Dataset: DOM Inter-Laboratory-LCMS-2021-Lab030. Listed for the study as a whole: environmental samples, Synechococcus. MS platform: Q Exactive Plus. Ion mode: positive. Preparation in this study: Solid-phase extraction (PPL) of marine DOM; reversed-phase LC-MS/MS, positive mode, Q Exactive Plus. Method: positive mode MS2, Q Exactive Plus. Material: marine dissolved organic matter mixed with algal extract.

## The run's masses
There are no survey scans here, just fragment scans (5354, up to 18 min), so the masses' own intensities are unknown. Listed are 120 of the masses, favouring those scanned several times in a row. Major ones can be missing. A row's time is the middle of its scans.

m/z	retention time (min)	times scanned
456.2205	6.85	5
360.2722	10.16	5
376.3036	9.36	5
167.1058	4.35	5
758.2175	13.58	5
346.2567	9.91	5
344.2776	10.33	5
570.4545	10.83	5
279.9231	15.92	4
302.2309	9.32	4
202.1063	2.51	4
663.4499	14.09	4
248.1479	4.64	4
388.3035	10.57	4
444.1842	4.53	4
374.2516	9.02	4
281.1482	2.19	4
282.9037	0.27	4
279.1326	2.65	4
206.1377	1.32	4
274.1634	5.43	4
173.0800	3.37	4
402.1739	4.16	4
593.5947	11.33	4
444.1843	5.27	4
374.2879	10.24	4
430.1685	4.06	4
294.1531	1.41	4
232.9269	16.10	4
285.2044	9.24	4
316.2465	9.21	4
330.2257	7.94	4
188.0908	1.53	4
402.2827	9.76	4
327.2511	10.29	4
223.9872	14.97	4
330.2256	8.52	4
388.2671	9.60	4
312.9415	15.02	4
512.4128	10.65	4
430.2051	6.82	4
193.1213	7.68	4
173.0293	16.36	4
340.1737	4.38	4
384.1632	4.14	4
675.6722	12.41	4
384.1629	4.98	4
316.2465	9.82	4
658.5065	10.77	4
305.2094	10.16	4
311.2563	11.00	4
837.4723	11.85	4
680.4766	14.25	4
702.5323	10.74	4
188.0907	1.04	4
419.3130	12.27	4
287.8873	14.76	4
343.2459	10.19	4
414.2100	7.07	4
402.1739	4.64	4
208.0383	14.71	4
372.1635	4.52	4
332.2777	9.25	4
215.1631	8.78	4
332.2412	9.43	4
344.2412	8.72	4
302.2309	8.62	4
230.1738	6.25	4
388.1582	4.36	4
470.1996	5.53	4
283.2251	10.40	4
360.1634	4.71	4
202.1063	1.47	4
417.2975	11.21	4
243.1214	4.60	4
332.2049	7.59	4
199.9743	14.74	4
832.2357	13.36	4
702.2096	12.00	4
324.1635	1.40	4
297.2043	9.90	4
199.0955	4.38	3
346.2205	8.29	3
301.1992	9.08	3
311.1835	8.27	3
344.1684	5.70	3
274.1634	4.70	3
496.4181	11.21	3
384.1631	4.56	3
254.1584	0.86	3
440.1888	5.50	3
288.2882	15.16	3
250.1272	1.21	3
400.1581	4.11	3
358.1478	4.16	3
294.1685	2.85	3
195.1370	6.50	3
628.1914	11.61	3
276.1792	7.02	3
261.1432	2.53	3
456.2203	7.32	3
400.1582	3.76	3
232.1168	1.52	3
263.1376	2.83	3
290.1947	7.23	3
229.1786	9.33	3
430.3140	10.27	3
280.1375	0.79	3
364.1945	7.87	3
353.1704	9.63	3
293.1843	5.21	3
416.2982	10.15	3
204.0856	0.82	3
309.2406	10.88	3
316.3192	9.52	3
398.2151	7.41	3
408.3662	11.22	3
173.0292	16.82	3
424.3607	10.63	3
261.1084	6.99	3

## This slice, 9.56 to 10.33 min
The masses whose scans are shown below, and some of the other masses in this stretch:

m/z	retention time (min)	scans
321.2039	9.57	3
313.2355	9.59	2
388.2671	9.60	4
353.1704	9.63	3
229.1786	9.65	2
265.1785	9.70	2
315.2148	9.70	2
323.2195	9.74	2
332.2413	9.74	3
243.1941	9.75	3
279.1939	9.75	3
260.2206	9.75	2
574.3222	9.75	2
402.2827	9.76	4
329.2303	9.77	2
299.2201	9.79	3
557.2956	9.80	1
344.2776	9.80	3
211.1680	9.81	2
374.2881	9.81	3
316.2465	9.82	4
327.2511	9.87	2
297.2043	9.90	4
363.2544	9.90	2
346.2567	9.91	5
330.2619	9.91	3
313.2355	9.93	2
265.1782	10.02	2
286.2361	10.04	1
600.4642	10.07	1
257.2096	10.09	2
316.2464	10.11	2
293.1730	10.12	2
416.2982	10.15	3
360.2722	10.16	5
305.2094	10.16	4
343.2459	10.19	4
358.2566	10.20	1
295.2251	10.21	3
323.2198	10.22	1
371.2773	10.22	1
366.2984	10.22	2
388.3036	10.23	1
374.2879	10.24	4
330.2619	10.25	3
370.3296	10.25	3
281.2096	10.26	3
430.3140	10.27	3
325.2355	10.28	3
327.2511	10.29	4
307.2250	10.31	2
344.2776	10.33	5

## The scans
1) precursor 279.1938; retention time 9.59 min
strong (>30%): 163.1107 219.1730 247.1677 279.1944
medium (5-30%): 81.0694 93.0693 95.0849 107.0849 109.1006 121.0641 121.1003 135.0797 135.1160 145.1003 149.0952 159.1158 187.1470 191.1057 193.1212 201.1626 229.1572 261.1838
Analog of Methyl jasmonate (CCC=CCC1C(=O)CCC1CC(=O)OC); mass difference +54.0470, +C4H6. So [M+H]+ of C17H26O3. Treat the relationship as a lead only.
Peak formulas, by exact mass:
  279.1944: precursor
  261.1838: C17H25O2+ (loss of H2O)
  247.1677: C16H23O2+ (loss of CH4O)
  229.1572: C16H21O+
  219.1730: C15H23O+ (loss of C2H4O2)
  201.1626: C15H21+ (loss of C2H6O3)
  193.1212: C12H17O2+ (loss of C5H10O)
  191.1057: C12H15O2+ (loss of C5H12O)
  187.1470: C14H19+ (loss of C3H8O3)
  163.1107: C11H15O+ (loss of C6H12O2)
  159.1158: C12H15+ (loss of C5H12O3)
  149.0952: C10H13O+ (loss of C7H14O2)
  145.1003: C11H13+ (loss of C6H14O3)
  135.1160: C10H15+ (loss of C7H12O3)
  121.1003: C9H13+ (loss of C8H14O3)
  109.1006: C8H13+ (loss of C9H14O3)
  107.0849: C8H11+ (loss of C9H16O3)
  95.0849: C7H11+ (loss of C10H16O3)
  93.0693: C7H9+ (loss of C10H18O3)
  81.0694: C6H9+ (loss of C11H18O3)

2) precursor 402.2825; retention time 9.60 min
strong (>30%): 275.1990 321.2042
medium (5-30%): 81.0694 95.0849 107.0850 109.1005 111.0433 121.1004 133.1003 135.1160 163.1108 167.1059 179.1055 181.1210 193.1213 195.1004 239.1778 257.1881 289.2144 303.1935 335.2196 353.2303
C21H40NO6+; most likely C21H36O6 as [M+NH4]+. No structure assigned. Confidence 0.99.
Peak formulas, by exact mass:
  353.2303: C20H33O5+
  335.2196: C20H31O4+
  321.2042: C19H29O4+
  303.1935: C19H27O3+
  289.2144: C19H29O2+
  275.1990: C18H27O2+
  257.1881: C18H25O+
  239.1778: C18H23+
  195.1004: C11H15O3+
  193.1213: C12H17O2+
  181.1210: C11H17O2+
  179.1055: C11H15O2+
  167.1059: C10H15O2+
  163.1108: C11H15O+
  135.1160: C10H15+
  133.1003: C10H13+
  121.1004: C9H13+
  111.0433: C6H7O2+
  109.1005: C8H13+
  107.0850: C8H11+
  95.0849: C7H11+
  81.0694: C6H9+

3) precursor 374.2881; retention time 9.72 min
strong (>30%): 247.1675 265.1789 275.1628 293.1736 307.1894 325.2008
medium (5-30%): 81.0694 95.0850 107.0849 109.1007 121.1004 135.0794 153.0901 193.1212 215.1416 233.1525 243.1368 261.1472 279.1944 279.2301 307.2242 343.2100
Composition C20H40NO5+; not identified further. This scan alone may not settle the call. Some main peaks are unassigned, so the spectrum may be mixed.

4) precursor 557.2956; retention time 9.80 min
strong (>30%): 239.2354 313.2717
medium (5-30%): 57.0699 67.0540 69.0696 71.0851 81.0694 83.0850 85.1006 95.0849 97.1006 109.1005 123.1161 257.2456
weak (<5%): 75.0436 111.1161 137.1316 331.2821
Likely the lipid SQMG 16:0 (C25H48O11S, [M+H]+). Confidence 0.73.
Peak formulas, by exact mass:
  313.2717: C19H37O3+
  257.2456: C16H33O2+
  239.2354: C16H31O+
  137.1316: C10H17+
  123.1161: C9H15+
  109.1005: C8H13+
  97.1006: C7H13+
  95.0849: C7H11+
  85.1006: C6H13+
  83.0850: C6H11+
  81.0694: C6H9+
  71.0851: C5H11+
  69.0696: C5H9+
  67.0540: C5H7+
  57.0699: C4H9+

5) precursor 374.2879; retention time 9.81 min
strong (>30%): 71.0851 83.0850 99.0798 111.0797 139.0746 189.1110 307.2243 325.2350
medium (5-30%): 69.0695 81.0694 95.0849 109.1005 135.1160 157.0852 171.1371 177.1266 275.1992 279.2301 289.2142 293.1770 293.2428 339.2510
C20H40NO5+; most likely C20H36O5 as [M+NH4]+. No structure assigned. Confidence 0.96.
Peak formulas, by exact mass:
  339.2510: C20H35O4+ (loss of H2O + NH3)
  325.2350: C19H33O4+
  307.2243: C19H31O3+
  289.2142: C19H29O2+
  279.2301: C18H31O2+
  275.1992: C18H27O2+
  189.1110: C9H17O4+ (loss of C11H23NO)
  177.1266: C12H17O+
  171.1371: C10H19O2+
  157.0852: C8H13O3+
  139.0746: C8H11O2+
  135.1160: C10H15+
  111.0797: C7H11O+
  109.1005: C8H13+
  99.0798: C6H11O+
  95.0849: C7H11+
  83.0850: C6H11+
  81.0694: C6H9+
  71.0851: C5H11+
  69.0695: C5H9+

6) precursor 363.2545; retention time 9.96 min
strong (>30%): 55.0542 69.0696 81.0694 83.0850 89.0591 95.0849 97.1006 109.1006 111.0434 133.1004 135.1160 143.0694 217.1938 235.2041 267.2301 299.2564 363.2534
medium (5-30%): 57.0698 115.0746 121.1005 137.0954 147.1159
C18H36NO6+; most likely C18H32O6 as [M+NH4]+. No structure assigned. What was isolated is the M+1 isotope of that ion. Confidence 0.76.

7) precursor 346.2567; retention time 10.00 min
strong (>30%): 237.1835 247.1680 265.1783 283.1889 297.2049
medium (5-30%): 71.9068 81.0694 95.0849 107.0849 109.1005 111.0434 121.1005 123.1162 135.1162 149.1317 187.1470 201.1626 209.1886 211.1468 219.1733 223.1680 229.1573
C18H36NO5+; most likely C18H32O5 as [M+NH4]+. No structure assigned. Confidence 0.96.
Peak formulas, by exact mass:
  297.2049: C17H29O4+
  283.1889: C16H27O4+
  265.1783: C16H25O3+
  247.1680: C16H23O2+
  237.1835: C15H25O2+
  229.1573: C16H21O+
  219.1733: C15H23O+
  209.1886: C14H25O+ (loss of C4H11NO4)
  201.1626: C15H21+
  187.1470: C14H19+
  149.1317: C11H17+
  135.1162: C10H15+
  123.1162: C9H15+
  121.1005: C9H13+
  111.0434: C6H7O2+
  109.1005: C8H13+
  107.0849: C8H11+
  95.0849: C7H11+
  81.0694: C6H9+

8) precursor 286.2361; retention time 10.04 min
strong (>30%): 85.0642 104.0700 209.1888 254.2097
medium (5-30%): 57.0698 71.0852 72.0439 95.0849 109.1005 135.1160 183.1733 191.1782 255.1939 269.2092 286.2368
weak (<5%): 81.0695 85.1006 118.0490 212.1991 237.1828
Composition C16H32NO3+; not identified further. Confidence 1.00. Class: Carboxylic acids and derivatives.
Peak formulas, by exact mass:
  286.2368: precursor
  269.2092: C16H29O3+ (loss of NH3)
  255.1939: C15H27O3+ (loss of CH5N)
  254.2097: C15H28NO2+ (loss of CH4O)
  212.1991: C13H26NO+ (loss of C3H6O2)
  209.1888: C14H25O+ (loss of C2H7NO2)
  191.1782: C14H23+
  183.1733: C12H23O+ (loss of C4H9NO2)
  135.1160: C10H15+
  109.1005: C8H13+ (loss of C8H19NO3)
  104.0700: C4H10NO2+ (loss of C12H22O)
  95.0849: C7H11+ (loss of C9H21NO3)
  85.1006: C6H13+
  85.0642: C5H9O+
  81.0695: C6H9+
  72.0439: C3H6NO+
  71.0852: C5H11+
  57.0698: C4H9+

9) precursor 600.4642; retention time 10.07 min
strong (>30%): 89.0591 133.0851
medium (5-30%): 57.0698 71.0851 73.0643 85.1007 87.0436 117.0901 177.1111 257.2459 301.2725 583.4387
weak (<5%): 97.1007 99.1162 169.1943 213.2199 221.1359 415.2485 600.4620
C30H62O10, seen as [M+NH4]+. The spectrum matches Polidocanol, CCCCCCCCCCCCOCCOCCOCCOCCOCCOCCOCCOCCOCCO (MSI level 2). Chain isomers are possible. (Organooxygen compounds).
Peak formulas, by exact mass:
  600.4620: precursor
  583.4387: C30H63O10+ (loss of NH3)
  301.2725: C18H37O3+
  257.2459: C16H33O2+
  213.2199: C14H29O+
  177.1111: C8H17O4+
  169.1943: C12H25+
  133.0851: C6H13O3+
  117.0901: C6H13O2+
  99.1162: C7H15+
  97.1007: C7H13+
  89.0591: C4H9O2+
  87.0436: C4H7O2+
  85.1007: C6H13+
  73.0643: C4H9O+
  71.0851: C5H11+
  57.0698: C4H9+

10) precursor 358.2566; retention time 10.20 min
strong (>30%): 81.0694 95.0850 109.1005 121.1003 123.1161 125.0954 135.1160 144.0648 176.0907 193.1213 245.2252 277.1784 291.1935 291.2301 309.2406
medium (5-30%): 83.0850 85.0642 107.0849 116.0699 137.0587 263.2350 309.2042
Ion formula probably C19H36NO5+. Confidence 0.84.
Peak formulas, by exact mass:
  309.2042: C18H29O4+
  291.1935: C18H27O3+
  277.1784: C17H25O3+
  263.2350: C18H31O+ (loss of CH5NO4)
  245.2252: C18H29+
  193.1213: C12H17O2+
  176.0907: C7H14NO4+ (loss of C12H22O)
  137.0587: C8H9O2+
  135.1160: C10H15+
  125.0954: C8H13O+
  123.1161: C9H15+
  121.1003: C9H13+
  109.1005: C8H13+
  107.0849: C8H11+
  95.0850: C7H11+
  85.0642: C5H9O+
  83.0850: C6H11+
  81.0694: C6H9+

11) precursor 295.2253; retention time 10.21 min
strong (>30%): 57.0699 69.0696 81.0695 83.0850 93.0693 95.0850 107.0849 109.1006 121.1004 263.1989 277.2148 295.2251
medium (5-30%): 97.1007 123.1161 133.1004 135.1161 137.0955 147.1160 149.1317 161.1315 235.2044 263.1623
Composition C18H31O3+; not identified further. Confidence 1.00.
Peak formulas, by exact mass:
  295.2251: precursor
  277.2148: C18H29O2+ (loss of H2O)
  263.1989: C17H27O2+ (loss of CH4O)
  235.2044: C16H27O+ (loss of C2H4O2)
  161.1315: C12H17+ (loss of C6H14O3)
  149.1317: C11H17+ (loss of C7H14O3)
  147.1160: C11H15+ (loss of C7H16O3)
  137.0955: C9H13O+ (loss of C9H18O2)
  135.1161: C10H15+ (loss of C8H16O3)
  133.1004: C10H13+ (loss of C8H18O3)
  123.1161: C9H15+ (loss of C9H16O3)
  121.1004: C9H13+ (loss of C9H18O3)
  109.1006: C8H13+ (loss of C10H18O3)
  107.0849: C8H11+ (loss of C10H20O3)
  97.1007: C7H13+ (loss of C11H18O3)
  95.0850: C7H11+
  93.0693: C7H9+
  83.0850: C6H11+
  81.0695: C6H9+
  69.0696: C5H9+
  57.0699: C4H9+

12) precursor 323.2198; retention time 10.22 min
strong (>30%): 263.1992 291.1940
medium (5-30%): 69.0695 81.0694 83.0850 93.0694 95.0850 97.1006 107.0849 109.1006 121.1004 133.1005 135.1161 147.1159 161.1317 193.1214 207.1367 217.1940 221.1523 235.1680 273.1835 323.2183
Composition C19H31O4+; not identified further. This ion alone may not settle the call. Confidence 0.94.
Peak formulas, by exact mass:
  323.2183: precursor
  291.1940: C18H27O3+ (loss of CH4O)
  273.1835: C18H25O2+
  263.1992: C17H27O2+ (loss of C2H4O2)
  235.1680: C15H23O2+ (loss of C4H8O2)
  221.1523: C14H21O2+ (loss of C5H10O2)
  217.1940: C16H25+ (loss of C3H6O4)
  207.1367: C13H19O2+ (loss of C6H12O2)
  193.1214: C12H17O2+ (loss of C7H14O2)
  161.1317: C12H17+ (loss of C7H14O4)
  147.1159: C11H15+ (loss of C8H16O4)
  135.1161: C10H15+ (loss of C9H16O4)
  133.1005: C10H13+ (loss of C9H18O4)
  121.1004: C9H13+
  109.1006: C8H13+
  107.0849: C8H11+
  97.1006: C7H13+
  95.0850: C7H11+
  93.0694: C7H9+
  83.0850: C6H11+
  81.0694: C6H9+
  69.0695: C5H9+

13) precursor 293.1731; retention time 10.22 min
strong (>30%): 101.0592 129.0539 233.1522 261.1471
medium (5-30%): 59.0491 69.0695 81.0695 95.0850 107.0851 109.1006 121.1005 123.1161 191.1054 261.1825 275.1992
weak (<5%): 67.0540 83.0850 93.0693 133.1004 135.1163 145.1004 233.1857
C17H25O4+; most likely C17H24O4 as [M+H]+. No structure assigned. Confidence 0.97.
Ranked candidates for C17H24O4 [M+H]+:
  COC(=O)CCCC(=O)c1cc(C(C)C)c(OC)cc1C, p=0.11
  methyl 5-(4-ethoxy-2,3,6-trimethylphenyl)-5-oxopentanoate, CCOc1cc(C)c(C(=O)CCCC(=O)OC)c(C)c1C, p=0.06
  something else, p=0.83
Peak formulas, by exact mass:
  261.1471: C16H21O3+ (loss of CH4O)
  233.1522: C15H21O2+ (loss of C2H4O2)
  191.1054: C12H15O2+ (loss of C5H10O2)
  135.1163: C10H15+ (loss of C7H10O4)
  133.1004: C10H13+ (loss of C7H12O4)
  129.0539: C6H9O3+ (loss of C11H16O)
  123.1161: C9H15+ (loss of C8H10O4)
  121.1005: C9H13+ (loss of C8H12O4)
  109.1006: C8H13+ (loss of C9H12O4)
  107.0851: C8H11+ (loss of C9H14O4)
  101.0592: C5H9O2+ (loss of C12H16O2)
  95.0850: C7H11+ (loss of C10H14O4)
  93.0693: C7H9+
  83.0850: C6H11+
  81.0695: C6H9+
  69.0695: C5H9+
  67.0540: C5H7+
  59.0491: C3H7O+

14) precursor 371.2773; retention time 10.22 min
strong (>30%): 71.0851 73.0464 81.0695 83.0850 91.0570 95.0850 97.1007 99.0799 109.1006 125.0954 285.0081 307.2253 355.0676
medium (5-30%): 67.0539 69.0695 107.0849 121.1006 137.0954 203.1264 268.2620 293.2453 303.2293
C21H39O5+; most likely C21H38O5 as [M+H]+. No structure assigned. This scan alone may not settle the call. Confidence 0.82.
Peak formulas, by exact mass:
  307.2253: C19H31O3+
  303.2293: C20H31O2+
  293.2453: C19H33O2+ (loss of C2H6O3)
  203.1264: C10H19O4+ (loss of C11H20O)
  137.0954: C9H13O+
  125.0954: C8H13O+
  121.1006: C9H13+
  109.1006: C8H13+
  107.0849: C8H11+
  99.0799: C6H11O+
  97.1007: C7H13+
  95.0850: C7H11+
  83.0850: C6H11+
  81.0695: C6H9+
  71.0851: C5H11+
  69.0695: C5H9+
  67.0539: C5H7+

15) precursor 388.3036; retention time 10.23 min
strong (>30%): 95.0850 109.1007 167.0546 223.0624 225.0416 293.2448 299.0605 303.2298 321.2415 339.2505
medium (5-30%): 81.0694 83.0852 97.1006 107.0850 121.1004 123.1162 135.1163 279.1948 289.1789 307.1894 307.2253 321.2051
Appears at about the same time as scan 14, and together they fit one molecule, C21H38O5, as [M+H]+ there and [M+NH4]+ here. The ion is then C21H42NO5+.
Peak formulas, by exact mass:
  339.2505: C20H35O4+
  321.2415: C20H33O3+
  307.2253: C19H31O3+
  303.2298: C20H31O2+
  293.2448: C19H33O2+
  135.1163: C10H15+
  123.1162: C9H15+
  121.1004: C9H13+
  109.1007: C8H13+
  107.0850: C8H11+
  97.1006: C7H13+
  95.0850: C7H11+
  83.0852: C6H11+
  81.0694: C6H9+

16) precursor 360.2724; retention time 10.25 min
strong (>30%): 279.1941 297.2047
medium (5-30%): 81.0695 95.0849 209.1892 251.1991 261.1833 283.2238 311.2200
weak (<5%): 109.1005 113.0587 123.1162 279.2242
C19H38NO5+; most likely C19H34O5 as [M+NH4]+. No structure assigned. Confidence 0.98.
Peak formulas, by exact mass:
  311.2200: C18H31O4+
  297.2047: C17H29O4+
  279.1941: C17H27O3+
  261.1833: C17H25O2+
  251.1991: C16H27O2+
  209.1892: C14H25O+ (loss of C5H13NO4)
  95.0849: C7H11+
  81.0695: C6H9+

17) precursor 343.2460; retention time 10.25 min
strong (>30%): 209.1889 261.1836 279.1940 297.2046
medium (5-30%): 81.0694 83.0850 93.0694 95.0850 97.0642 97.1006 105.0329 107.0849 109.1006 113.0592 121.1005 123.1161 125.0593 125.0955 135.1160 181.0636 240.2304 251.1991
Elutes with scan 16, and the two masses fit one molecule, C19H34O5, as [M+NH4]+ there and [M+H]+ here. That would make the ion C19H35O5+.
Peak formulas, by exact mass:
  297.2046: C17H29O4+ (loss of C2H6O)
  279.1940: C17H27O3+
  261.1836: C17H25O2+
  251.1991: C16H27O2+ (loss of C3H8O3)
  209.1889: C14H25O+ (loss of C5H10O4)
  135.1160: C10H15+
  125.0955: C8H13O+
  125.0593: C7H9O2+
  123.1161: C9H15+
  121.1005: C9H13+
  113.0592: C6H9O2+
  109.1006: C8H13+
  107.0849: C8H11+
  105.0329: C7H5O+
  97.1006: C7H13+
  97.0642: C6H9O+
  95.0850: C7H11+
  93.0694: C7H9+
  83.0850: C6H11+
  81.0694: C6H9+

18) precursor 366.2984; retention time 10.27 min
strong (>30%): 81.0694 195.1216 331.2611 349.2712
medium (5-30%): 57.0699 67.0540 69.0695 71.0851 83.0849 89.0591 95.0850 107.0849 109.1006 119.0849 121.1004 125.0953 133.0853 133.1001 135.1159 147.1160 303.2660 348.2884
Composition C22H40NO3+; not identified further. Confidence 1.00.
Peak formulas, by exact mass:
  349.2712: C22H37O3+ (loss of NH3)
  348.2884: C22H38NO2+ (loss of H2O)
  331.2611: C22H35O2+ (loss of H2O + NH3)
  303.2660: C21H35O+ (loss of CH5NO2)
  147.1160: C11H15+
  135.1159: C10H15+
  133.1001: C10H13+
  125.0953: C8H13O+
  121.1004: C9H13+
  119.0849: C9H11+
  109.1006: C8H13+
  107.0849: C8H11+
  95.0850: C7H11+
  83.0849: C6H11+
  81.0694: C6H9+
  71.0851: C5H11+
  69.0695: C5H9+
  67.0540: C5H7+
  57.0699: C4H9+

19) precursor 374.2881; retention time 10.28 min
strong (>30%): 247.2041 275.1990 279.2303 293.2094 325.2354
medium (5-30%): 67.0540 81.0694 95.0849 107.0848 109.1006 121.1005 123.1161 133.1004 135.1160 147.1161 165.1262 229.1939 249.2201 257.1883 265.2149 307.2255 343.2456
C20H40NO5+; most likely C20H36O5 as [M+NH4]+. No structure assigned. Confidence 0.98.
Peak formulas, by exact mass:
  343.2456: C19H35O5+ (loss of CH5N)
  325.2354: C19H33O4+
  307.2255: C19H31O3+
  293.2094: C18H29O3+
  279.2303: C18H31O2+
  275.1990: C18H27O2+
  265.2149: C17H29O2+
  257.1883: C18H25O+
  249.2201: C17H29O+
  247.2041: C17H27O+
  229.1939: C17H25+
  165.1262: C11H17O+
  147.1161: C11H15+
  135.1160: C10H15+
  133.1004: C10H13+
  123.1161: C9H15+
  121.1005: C9H13+
  109.1006: C8H13+
  107.0848: C8H11+
  95.0849: C7H11+
  81.0694: C6H9+
  67.0540: C5H7+

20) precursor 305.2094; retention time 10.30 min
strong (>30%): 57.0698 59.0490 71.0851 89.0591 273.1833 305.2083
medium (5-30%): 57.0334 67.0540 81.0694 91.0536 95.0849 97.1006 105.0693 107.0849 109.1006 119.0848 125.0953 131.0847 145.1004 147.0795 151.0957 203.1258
Composition C19H29O3+; not identified further. Confidence 1.00.
Peak formulas, by exact mass:
  305.2083: precursor
  273.1833: C18H25O2+ (loss of CH4O)
  147.0795: C10H11O+ (loss of C9H18O2)
  145.1004: C11H13+ (loss of C8H16O3)
  131.0847: C10H11+ (loss of C9H18O3)
  125.0953: C8H13O+ (loss of C11H16O2)
  119.0848: C9H11+ (loss of C10H18O3)
  109.1006: C8H13+ (loss of C11H16O3)
  107.0849: C8H11+ (loss of C11H18O3)
  105.0693: C8H9+
  97.1006: C7H13+
  95.0849: C7H11+
  91.0536: C7H7+
  81.0694: C6H9+
  71.0851: C5H11+
  67.0540: C5H7+
  59.0490: C3H7O+
  57.0698: C4H9+
  57.0334: C3H5O+

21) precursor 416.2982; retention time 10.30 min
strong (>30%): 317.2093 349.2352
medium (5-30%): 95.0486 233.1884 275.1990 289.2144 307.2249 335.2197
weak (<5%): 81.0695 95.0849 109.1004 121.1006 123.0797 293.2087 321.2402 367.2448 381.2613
C22H42NO6+; most likely C22H38O6 as [M+NH4]+. No structure assigned. Confidence 0.98.
Peak formulas, by exact mass:
  381.2613: C22H37O5+ (loss of H2O + NH3)
  367.2448: C21H35O5+
  349.2352: C21H33O4+
  335.2197: C20H31O4+
  317.2093: C20H29O3+
  307.2249: C19H31O3+
  289.2144: C19H29O2+
  95.0849: C7H11+
  95.0486: C6H7O+

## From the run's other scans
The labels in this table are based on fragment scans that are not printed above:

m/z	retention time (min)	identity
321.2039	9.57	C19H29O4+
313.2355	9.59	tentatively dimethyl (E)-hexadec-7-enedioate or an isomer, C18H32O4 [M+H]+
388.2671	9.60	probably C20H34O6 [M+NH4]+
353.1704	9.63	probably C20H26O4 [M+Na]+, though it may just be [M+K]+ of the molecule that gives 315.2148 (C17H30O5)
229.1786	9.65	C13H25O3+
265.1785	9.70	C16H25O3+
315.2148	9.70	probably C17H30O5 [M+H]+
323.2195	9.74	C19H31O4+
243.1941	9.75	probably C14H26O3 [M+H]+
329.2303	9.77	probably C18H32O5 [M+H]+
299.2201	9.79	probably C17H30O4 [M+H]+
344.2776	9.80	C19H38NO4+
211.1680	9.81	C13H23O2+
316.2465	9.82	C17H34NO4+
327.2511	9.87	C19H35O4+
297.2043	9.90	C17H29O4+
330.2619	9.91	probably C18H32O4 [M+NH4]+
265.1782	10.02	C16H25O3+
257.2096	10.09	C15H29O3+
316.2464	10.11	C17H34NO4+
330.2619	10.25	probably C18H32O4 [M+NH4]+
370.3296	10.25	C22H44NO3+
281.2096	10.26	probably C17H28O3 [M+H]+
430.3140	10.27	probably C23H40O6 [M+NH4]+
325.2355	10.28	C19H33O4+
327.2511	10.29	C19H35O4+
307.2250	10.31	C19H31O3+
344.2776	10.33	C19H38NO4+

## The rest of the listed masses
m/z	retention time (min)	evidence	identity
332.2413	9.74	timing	probably [M+NH4]+ of the molecule that gives 315.2148 (C17H30O5)
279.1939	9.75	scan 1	probably C17H26O3 [M+H]+
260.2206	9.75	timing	probably [M+NH4]+ of the molecule that gives 243.1941 (C14H26O3)
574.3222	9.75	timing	probably [M+NH4]+ of the molecule that gives 557.2956 (likely SQMG 16:0)
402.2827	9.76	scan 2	probably C21H36O6 [M+NH4]+
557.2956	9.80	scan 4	likely SQMG 16:0, C25H48O11S [M+H]+
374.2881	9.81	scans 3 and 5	probably C20H36O5 [M+NH4]+
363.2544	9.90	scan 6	perhaps an isotope peak of C18H36NO6+
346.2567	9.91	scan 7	probably C18H32O5 [M+NH4]+
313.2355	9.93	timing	probably [M+H]+ of the molecule that gives 330.2619 (C18H32O4)
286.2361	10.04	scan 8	C16H32NO3+
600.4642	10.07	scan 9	putatively Polidocanol or an isomer, C30H62O10 [M+NH4]+, usually a lab contaminant
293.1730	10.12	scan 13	probably C17H24O4 [M+H]+
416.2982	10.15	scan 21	probably C22H38O6 [M+NH4]+
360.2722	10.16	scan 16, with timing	probably [M+NH4]+ of the molecule that gives 343.2459 (C19H34O5)
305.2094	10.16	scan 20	C19H29O3+
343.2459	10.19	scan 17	probably C19H34O5 [M+H]+
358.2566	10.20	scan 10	tentatively C19H36NO5+
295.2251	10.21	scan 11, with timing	probably [M+H-H2O]+ of the molecule that gives 330.2619 (C18H32O4)
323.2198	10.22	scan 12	probably C19H31O4+
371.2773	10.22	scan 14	probably C21H38O5 [M+H]+
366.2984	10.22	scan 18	C22H40NO3+
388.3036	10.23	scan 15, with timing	probably [M+NH4]+ of the molecule that gives 371.2773 (C21H38O5)
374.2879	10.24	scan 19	probably C20H36O5 [M+NH4]+

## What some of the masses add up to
- At 9.70 min, 2 masses probably come from one molecule, C17H30O5: 315.2148 [M+H]+ and 332.2413 [M+NH4]+.
- At 9.75 min, 2 masses probably come from one molecule, C14H26O3: 243.1941 [M+H]+ and 260.2206 [M+NH4]+.
- At 9.80 min, 2 masses probably come from one molecule, likely SQMG 16:0 (C25H48O11S): 557.2956 [M+H]+ and 574.3222 [M+NH4]+.
- At 9.91 min, 2 masses probably come from one molecule, C18H32O4: 330.2619 [M+NH4]+ and 313.2355 [M+H]+.
- At 10.19 min, 2 masses probably come from one molecule, C19H34O5: 343.2459 [M+H]+ and 360.2722 [M+NH4]+.
- At 10.22 min, 2 masses probably come from one molecule, C21H38O5: 371.2773 [M+H]+ and 388.3036 [M+NH4]+.
- At 10.25 min, 2 masses probably come from one molecule, C18H32O4: 330.2619 [M+NH4]+ and 295.2251 [M+H-H2O]+.